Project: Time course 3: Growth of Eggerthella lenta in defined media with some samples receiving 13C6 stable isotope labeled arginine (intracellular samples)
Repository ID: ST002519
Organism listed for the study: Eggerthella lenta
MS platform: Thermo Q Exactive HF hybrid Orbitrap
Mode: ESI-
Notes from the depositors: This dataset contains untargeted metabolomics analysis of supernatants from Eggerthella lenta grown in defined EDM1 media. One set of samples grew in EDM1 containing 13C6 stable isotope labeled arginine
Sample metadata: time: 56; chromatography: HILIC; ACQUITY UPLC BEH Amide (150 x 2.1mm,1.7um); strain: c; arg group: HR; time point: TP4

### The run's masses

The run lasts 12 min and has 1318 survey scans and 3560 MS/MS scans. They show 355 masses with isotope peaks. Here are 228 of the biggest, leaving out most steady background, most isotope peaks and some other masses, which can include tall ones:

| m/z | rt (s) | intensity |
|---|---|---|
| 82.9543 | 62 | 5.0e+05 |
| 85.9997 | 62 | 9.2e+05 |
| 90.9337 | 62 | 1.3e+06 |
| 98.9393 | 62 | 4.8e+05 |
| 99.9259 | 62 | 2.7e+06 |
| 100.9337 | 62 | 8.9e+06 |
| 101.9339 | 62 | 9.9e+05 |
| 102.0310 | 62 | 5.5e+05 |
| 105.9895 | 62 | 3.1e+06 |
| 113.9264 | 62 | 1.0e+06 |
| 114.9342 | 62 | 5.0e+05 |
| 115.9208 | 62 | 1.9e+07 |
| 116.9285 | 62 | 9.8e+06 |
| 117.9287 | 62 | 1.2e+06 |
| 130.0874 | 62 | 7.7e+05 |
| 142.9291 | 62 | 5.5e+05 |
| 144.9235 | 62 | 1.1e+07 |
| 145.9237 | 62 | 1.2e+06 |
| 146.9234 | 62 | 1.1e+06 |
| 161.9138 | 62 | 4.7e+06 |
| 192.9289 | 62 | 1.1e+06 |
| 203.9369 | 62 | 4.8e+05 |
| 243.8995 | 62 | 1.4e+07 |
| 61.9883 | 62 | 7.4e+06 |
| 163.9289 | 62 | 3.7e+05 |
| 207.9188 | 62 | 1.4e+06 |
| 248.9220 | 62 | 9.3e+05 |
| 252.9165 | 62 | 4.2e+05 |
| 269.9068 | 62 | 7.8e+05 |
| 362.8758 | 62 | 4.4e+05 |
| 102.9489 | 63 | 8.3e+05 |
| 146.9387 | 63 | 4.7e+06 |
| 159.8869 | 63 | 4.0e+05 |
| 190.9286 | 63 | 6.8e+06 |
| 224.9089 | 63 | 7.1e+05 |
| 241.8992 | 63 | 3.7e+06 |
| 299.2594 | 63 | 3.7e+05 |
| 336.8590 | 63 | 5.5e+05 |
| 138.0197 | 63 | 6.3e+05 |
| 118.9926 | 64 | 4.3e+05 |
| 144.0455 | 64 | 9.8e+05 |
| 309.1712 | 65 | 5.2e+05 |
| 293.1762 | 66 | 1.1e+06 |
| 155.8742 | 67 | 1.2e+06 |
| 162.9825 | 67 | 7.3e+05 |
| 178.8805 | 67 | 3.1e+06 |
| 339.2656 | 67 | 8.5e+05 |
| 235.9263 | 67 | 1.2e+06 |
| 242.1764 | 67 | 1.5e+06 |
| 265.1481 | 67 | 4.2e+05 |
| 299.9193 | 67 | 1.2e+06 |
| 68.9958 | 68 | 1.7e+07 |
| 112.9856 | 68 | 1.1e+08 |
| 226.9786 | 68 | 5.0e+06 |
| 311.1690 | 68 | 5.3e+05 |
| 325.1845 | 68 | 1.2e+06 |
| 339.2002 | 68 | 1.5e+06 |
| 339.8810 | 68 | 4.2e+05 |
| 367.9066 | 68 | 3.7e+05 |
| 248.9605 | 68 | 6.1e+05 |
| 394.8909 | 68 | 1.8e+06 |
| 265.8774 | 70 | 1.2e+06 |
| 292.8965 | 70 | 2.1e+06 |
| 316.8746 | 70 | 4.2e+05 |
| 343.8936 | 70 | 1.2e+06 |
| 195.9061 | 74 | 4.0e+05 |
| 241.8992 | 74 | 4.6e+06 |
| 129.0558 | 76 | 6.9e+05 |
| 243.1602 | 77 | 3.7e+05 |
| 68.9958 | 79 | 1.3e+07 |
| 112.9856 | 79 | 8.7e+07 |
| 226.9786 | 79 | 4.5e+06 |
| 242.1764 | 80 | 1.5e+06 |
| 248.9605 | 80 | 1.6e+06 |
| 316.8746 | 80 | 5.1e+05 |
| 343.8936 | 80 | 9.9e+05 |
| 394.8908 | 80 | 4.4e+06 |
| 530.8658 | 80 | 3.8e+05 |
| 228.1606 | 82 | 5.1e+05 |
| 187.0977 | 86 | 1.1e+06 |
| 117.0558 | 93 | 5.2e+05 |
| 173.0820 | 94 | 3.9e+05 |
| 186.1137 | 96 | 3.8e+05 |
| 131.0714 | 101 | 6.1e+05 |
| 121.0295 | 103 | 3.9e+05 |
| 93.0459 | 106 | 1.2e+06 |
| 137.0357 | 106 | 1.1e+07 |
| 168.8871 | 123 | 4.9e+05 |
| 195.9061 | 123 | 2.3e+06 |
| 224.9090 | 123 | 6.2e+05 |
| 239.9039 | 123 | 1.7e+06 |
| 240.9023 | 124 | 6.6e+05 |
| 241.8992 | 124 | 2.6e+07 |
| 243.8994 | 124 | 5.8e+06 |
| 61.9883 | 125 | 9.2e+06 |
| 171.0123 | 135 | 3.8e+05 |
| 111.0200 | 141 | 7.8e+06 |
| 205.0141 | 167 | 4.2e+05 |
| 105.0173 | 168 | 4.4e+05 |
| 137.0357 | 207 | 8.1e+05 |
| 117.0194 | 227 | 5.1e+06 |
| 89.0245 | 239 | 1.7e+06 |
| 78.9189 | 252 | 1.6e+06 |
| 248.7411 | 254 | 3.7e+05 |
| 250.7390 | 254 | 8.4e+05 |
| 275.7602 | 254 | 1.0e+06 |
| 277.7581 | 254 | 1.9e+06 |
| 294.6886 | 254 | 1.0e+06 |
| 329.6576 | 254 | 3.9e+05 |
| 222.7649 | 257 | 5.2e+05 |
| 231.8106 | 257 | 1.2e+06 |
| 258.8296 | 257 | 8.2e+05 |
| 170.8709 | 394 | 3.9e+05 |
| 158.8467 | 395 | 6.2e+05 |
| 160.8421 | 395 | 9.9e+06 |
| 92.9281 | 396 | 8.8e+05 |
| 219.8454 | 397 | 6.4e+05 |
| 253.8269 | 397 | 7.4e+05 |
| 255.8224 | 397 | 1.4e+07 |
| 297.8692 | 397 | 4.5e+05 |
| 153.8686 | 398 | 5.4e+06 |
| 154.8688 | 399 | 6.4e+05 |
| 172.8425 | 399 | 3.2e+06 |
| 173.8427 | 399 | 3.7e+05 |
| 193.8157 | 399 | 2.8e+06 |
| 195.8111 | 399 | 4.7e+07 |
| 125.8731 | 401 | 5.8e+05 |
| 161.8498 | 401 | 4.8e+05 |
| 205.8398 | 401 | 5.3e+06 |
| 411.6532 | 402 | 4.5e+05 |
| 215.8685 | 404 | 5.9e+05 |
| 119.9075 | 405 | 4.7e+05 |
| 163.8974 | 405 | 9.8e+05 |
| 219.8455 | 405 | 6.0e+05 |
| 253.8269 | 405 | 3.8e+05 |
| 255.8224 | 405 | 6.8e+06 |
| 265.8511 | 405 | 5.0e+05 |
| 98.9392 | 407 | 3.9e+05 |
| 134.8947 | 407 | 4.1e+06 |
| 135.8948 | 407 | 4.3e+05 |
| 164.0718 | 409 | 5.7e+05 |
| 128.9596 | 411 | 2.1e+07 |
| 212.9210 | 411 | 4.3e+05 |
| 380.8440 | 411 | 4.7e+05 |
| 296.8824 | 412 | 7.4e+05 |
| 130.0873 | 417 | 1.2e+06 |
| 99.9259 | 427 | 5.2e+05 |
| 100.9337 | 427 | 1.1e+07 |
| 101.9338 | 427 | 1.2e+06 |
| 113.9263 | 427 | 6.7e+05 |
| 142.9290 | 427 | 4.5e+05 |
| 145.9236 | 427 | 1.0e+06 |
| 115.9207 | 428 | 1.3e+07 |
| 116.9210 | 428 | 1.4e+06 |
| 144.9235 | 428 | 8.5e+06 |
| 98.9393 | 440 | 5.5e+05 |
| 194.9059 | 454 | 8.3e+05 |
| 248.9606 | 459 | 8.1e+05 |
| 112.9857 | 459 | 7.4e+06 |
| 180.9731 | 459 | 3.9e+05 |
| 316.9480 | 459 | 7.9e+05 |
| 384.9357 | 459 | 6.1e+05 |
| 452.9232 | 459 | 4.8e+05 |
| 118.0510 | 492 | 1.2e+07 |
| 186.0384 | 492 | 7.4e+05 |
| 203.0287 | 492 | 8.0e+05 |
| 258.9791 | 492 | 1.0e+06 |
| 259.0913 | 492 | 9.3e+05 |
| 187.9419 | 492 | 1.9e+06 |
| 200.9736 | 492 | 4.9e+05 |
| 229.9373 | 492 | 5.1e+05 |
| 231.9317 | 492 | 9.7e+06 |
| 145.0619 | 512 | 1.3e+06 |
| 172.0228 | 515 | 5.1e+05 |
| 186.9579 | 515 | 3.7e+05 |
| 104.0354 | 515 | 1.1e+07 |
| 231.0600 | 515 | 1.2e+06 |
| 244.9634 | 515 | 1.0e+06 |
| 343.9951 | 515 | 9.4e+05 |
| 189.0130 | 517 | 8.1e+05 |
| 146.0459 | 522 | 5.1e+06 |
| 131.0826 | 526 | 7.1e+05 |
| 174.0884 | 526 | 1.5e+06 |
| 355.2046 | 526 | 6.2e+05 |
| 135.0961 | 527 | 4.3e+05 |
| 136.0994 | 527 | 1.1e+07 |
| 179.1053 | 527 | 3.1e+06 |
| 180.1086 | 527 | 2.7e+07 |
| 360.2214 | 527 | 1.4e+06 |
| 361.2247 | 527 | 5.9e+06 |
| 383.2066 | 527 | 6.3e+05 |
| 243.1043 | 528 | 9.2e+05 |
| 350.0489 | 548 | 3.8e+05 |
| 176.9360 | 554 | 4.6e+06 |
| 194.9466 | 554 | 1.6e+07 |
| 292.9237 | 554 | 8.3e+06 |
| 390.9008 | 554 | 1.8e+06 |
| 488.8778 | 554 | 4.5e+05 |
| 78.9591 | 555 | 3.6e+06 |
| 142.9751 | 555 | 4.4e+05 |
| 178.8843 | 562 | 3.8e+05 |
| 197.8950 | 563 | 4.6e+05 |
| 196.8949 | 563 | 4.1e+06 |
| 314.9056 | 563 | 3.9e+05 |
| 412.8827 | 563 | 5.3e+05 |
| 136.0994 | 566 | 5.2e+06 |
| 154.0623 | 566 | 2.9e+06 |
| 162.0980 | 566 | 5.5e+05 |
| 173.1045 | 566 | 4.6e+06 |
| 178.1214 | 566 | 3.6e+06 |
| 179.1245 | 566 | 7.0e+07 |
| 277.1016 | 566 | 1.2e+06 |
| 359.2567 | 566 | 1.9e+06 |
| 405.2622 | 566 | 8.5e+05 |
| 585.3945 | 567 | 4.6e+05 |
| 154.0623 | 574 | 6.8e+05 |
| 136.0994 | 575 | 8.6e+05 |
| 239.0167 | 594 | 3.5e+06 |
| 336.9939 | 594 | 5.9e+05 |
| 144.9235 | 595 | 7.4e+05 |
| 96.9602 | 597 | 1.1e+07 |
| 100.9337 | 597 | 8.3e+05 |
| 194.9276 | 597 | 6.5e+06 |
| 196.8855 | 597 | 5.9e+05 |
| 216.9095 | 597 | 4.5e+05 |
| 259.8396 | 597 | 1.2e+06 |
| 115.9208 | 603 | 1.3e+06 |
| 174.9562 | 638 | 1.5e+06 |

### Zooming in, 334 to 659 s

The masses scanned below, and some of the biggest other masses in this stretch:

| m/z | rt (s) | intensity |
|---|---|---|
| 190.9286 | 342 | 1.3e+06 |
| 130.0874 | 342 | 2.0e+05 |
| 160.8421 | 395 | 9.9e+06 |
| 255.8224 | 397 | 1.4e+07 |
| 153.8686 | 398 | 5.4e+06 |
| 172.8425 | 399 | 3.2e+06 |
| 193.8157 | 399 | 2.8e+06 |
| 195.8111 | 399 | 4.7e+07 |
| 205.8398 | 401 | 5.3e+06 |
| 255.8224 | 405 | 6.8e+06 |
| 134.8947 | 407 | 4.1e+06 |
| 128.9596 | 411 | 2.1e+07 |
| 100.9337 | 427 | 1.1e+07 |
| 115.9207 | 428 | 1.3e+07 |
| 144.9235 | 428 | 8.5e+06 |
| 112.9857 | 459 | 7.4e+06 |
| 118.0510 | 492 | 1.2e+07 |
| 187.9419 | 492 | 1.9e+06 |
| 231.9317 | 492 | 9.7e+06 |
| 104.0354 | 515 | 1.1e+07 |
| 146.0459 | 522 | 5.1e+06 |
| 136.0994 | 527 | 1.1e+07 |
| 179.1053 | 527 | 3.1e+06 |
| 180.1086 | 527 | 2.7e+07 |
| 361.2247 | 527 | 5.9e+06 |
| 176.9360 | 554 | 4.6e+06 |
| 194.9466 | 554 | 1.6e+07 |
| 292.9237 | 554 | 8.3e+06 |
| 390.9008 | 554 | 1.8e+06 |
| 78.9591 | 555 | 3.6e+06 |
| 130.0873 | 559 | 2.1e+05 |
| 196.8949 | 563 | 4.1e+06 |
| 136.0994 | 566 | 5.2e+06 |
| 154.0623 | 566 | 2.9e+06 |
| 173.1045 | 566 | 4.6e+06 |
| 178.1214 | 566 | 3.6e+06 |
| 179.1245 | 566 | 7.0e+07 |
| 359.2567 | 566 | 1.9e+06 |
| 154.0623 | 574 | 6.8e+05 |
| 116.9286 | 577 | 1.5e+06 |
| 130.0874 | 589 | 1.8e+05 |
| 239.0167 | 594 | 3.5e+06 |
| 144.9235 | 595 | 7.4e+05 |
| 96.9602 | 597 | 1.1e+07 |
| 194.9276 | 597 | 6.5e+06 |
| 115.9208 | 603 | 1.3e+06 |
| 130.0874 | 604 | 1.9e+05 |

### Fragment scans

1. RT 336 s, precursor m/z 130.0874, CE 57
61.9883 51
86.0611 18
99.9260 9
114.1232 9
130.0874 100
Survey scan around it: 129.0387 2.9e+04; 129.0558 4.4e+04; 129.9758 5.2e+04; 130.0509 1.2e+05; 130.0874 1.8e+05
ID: Tentative composition C6H12NO2-. The spectrum may be mixed.

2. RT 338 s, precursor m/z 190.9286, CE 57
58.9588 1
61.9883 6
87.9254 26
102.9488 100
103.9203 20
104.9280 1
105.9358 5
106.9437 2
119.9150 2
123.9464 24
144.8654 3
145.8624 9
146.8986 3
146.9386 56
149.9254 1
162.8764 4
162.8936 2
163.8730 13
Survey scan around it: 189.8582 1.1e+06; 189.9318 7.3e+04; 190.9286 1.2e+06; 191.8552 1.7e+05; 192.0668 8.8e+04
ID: Reads as inorganic or metal-containing ion.

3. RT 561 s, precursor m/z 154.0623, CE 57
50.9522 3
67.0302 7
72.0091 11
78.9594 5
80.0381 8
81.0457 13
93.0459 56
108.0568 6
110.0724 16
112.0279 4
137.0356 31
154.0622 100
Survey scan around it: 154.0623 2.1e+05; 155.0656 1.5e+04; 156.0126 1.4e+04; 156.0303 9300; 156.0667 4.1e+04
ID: [M-H]- of histidine (C6H9N3O2); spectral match. [nH]1cncc1CC(N)C(=O)O A positional isomer or stereoisomer could give the same spectrum.

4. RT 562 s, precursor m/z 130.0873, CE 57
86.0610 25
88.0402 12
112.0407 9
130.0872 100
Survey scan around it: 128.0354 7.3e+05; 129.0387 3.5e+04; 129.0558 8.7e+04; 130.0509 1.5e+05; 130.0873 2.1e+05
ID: Ion formula C6H12NO2-; adduct and structure open. Likely class: Carboxylic acids and derivatives.

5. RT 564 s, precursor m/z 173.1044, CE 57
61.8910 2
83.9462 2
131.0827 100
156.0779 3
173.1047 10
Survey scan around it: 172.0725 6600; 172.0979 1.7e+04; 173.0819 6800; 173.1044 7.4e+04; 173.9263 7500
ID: Arginine, NC(N)=NCCCC(N)C(=O)O; C6H14N4O2, [M-H]-. No standard was run. Likely class: Carboxylic acids and derivatives.
Candidates for C6H14N4O2 [M-H]-, with the chance of each: Arginine, NC(N)=NCCCC(N)C(=O)O 0.92; none of these 0.08

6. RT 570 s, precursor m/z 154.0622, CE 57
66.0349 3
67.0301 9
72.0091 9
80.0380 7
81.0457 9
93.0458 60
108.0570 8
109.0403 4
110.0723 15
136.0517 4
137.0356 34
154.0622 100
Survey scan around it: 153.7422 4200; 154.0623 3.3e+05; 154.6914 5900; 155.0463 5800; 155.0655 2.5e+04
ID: C6H9N3O2, seen as [M-H]-. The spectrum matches histidine, c1(CC(N)C(=O)O)cnc[nH]1 (MSI level 2).

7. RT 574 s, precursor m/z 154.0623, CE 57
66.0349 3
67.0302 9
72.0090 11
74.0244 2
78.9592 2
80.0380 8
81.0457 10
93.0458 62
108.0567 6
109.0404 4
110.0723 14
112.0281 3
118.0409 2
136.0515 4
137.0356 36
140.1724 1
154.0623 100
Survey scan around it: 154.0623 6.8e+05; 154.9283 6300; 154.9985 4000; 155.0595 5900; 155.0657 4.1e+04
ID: [M-H]- of histidine (C6H9N3O2); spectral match. NC(Cc1cnc[nH]1)C(=O)O. (Organic acids and derivatives / Carboxylic acids and derivatives)

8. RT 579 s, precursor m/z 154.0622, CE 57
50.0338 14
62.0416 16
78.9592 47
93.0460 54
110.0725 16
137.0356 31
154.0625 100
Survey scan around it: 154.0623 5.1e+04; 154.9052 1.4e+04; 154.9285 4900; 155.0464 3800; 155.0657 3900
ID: Ion formula C6H8N3O2-; adduct and structure open. Likely class: Carboxylic acids and derivatives.

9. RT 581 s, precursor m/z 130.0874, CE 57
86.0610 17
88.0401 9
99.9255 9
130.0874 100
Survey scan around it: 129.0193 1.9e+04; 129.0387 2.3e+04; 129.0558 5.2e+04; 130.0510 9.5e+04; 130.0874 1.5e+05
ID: Ion formula C6H12NO2-; adduct and structure open.

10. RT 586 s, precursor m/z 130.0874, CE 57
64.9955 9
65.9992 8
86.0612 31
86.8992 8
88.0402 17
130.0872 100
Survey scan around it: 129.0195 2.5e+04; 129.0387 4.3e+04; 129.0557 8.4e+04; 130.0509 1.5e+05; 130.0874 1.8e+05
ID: Ion formula C6H12NO2-; adduct and structure open.

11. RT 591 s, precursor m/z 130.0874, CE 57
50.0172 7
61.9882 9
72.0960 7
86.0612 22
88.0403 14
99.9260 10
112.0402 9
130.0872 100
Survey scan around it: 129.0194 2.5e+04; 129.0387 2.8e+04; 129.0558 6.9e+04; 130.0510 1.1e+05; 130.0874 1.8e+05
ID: Ion formula C6H12NO2-; adduct and structure open. Likely class: Carboxylic acids and derivatives.

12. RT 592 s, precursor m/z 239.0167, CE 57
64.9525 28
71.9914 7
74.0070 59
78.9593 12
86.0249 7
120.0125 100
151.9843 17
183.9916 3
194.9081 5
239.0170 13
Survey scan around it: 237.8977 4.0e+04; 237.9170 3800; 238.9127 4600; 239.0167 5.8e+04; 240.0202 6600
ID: C6H12N2O4S2, seen as [M-H]-. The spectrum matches Cystine, NC(CSSCC(N)C(=O)O)C(=O)O (MSI level 2). No standard was run, so an isomer is possible. Belongs to Organic acids and derivatives > Carboxylic acids and derivatives.

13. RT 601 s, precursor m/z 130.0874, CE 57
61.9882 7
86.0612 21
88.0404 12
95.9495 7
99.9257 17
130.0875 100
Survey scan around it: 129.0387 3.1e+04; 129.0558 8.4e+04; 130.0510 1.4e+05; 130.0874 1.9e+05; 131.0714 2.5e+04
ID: Ion formula C6H12NO2-; adduct and structure open. Likely class: Carboxylic acids and derivatives.

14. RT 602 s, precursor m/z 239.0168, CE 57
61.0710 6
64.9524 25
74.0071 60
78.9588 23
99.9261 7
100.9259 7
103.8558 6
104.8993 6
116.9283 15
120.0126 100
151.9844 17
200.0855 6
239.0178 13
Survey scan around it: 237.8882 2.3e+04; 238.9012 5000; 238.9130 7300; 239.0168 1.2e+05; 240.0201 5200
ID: Cystine, NC(CSSCC(N)C(=O)O)C(=O)O; C6H12N2O4S2, [M-H]-. No standard was run. Likely class: Carboxylic acids and derivatives.
Candidates for C6H12N2O4S2 [M-H]-, with the chance of each: Cystine, NC(CSSCC(N)C(=O)O)C(=O)O 0.92; none of these 0.08

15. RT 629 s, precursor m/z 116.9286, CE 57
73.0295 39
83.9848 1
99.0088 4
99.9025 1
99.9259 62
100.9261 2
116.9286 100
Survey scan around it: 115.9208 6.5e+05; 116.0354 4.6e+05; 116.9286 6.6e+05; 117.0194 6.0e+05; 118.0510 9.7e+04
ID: Not annotated. The spectrum may be mixed.

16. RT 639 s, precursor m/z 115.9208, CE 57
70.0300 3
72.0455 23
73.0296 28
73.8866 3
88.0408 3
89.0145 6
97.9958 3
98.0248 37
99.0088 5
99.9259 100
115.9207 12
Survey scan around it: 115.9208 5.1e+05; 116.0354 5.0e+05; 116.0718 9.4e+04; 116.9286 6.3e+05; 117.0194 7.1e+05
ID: Not annotated. The spectrum may be mixed.

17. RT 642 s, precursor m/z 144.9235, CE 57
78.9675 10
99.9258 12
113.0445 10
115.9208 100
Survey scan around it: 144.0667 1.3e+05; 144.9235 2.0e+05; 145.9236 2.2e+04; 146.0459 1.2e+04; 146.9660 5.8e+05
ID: Reads as inorganic or metal-containing ion.

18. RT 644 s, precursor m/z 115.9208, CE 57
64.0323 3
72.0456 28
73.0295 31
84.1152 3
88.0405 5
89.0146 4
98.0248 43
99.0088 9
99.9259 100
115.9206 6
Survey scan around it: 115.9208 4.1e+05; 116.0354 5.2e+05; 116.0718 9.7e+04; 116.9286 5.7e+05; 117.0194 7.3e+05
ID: No confident match or formula. The spectrum may be mixed.

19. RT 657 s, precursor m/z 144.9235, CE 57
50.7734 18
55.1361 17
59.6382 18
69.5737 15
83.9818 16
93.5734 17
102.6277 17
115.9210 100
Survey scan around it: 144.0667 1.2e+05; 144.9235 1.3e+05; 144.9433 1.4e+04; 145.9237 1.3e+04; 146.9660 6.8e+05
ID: Reads as inorganic or metal-containing ion. This scan alone may not settle the call.

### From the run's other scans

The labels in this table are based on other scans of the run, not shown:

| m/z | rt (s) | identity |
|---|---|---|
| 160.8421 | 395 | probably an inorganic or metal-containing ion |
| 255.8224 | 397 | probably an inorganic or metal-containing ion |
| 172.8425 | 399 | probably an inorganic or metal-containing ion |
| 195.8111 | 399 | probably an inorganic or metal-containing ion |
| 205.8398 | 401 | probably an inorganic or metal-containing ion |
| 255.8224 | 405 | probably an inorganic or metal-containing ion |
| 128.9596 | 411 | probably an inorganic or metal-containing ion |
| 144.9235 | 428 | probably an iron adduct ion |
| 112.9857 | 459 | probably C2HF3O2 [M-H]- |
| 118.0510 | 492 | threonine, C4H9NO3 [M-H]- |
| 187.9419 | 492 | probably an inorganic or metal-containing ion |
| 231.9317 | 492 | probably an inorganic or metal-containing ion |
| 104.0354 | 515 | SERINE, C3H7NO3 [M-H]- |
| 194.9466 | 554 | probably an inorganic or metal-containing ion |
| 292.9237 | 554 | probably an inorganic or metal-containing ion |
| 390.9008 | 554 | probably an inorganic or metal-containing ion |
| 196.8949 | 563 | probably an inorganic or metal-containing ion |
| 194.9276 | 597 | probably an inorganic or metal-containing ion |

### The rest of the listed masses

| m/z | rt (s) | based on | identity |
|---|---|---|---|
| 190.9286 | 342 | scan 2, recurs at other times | probably an inorganic or metal-containing ion (perhaps background, or a peak's tail) |
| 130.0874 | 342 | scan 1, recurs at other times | tentatively C6H12NO2- (the spectrum may be mixed) (perhaps background, or a peak's tail) |
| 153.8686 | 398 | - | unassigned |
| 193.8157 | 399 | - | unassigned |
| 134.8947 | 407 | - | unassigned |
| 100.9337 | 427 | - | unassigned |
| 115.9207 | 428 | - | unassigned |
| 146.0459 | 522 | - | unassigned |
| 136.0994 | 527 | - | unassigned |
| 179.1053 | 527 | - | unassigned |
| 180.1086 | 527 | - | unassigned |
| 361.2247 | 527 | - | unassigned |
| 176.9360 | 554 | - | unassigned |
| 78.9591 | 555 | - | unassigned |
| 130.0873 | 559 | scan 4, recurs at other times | C6H12NO2- (perhaps background, or a peak's tail) |
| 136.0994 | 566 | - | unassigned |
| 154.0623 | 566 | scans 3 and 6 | putatively histidine, C6H9N3O2 [M-H]- |
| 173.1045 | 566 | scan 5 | Arginine, C6H14N4O2 [M-H]- |
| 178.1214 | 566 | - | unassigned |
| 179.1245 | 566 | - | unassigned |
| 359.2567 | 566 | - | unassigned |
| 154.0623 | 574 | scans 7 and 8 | putatively histidine, C6H9N3O2 [M-H]- |
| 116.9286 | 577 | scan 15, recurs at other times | unassigned (perhaps background, or a peak's tail) |
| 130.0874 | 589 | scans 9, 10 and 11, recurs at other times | C6H12NO2- (perhaps background, or a peak's tail) |
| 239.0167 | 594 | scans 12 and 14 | putatively Cystine, C6H12N2O4S2 [M-H]- |
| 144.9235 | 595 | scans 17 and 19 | probably an inorganic or metal-containing ion |
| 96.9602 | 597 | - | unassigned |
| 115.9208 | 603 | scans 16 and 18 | unassigned |
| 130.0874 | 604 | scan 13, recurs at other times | C6H12NO2- (perhaps background, or a peak's tail) |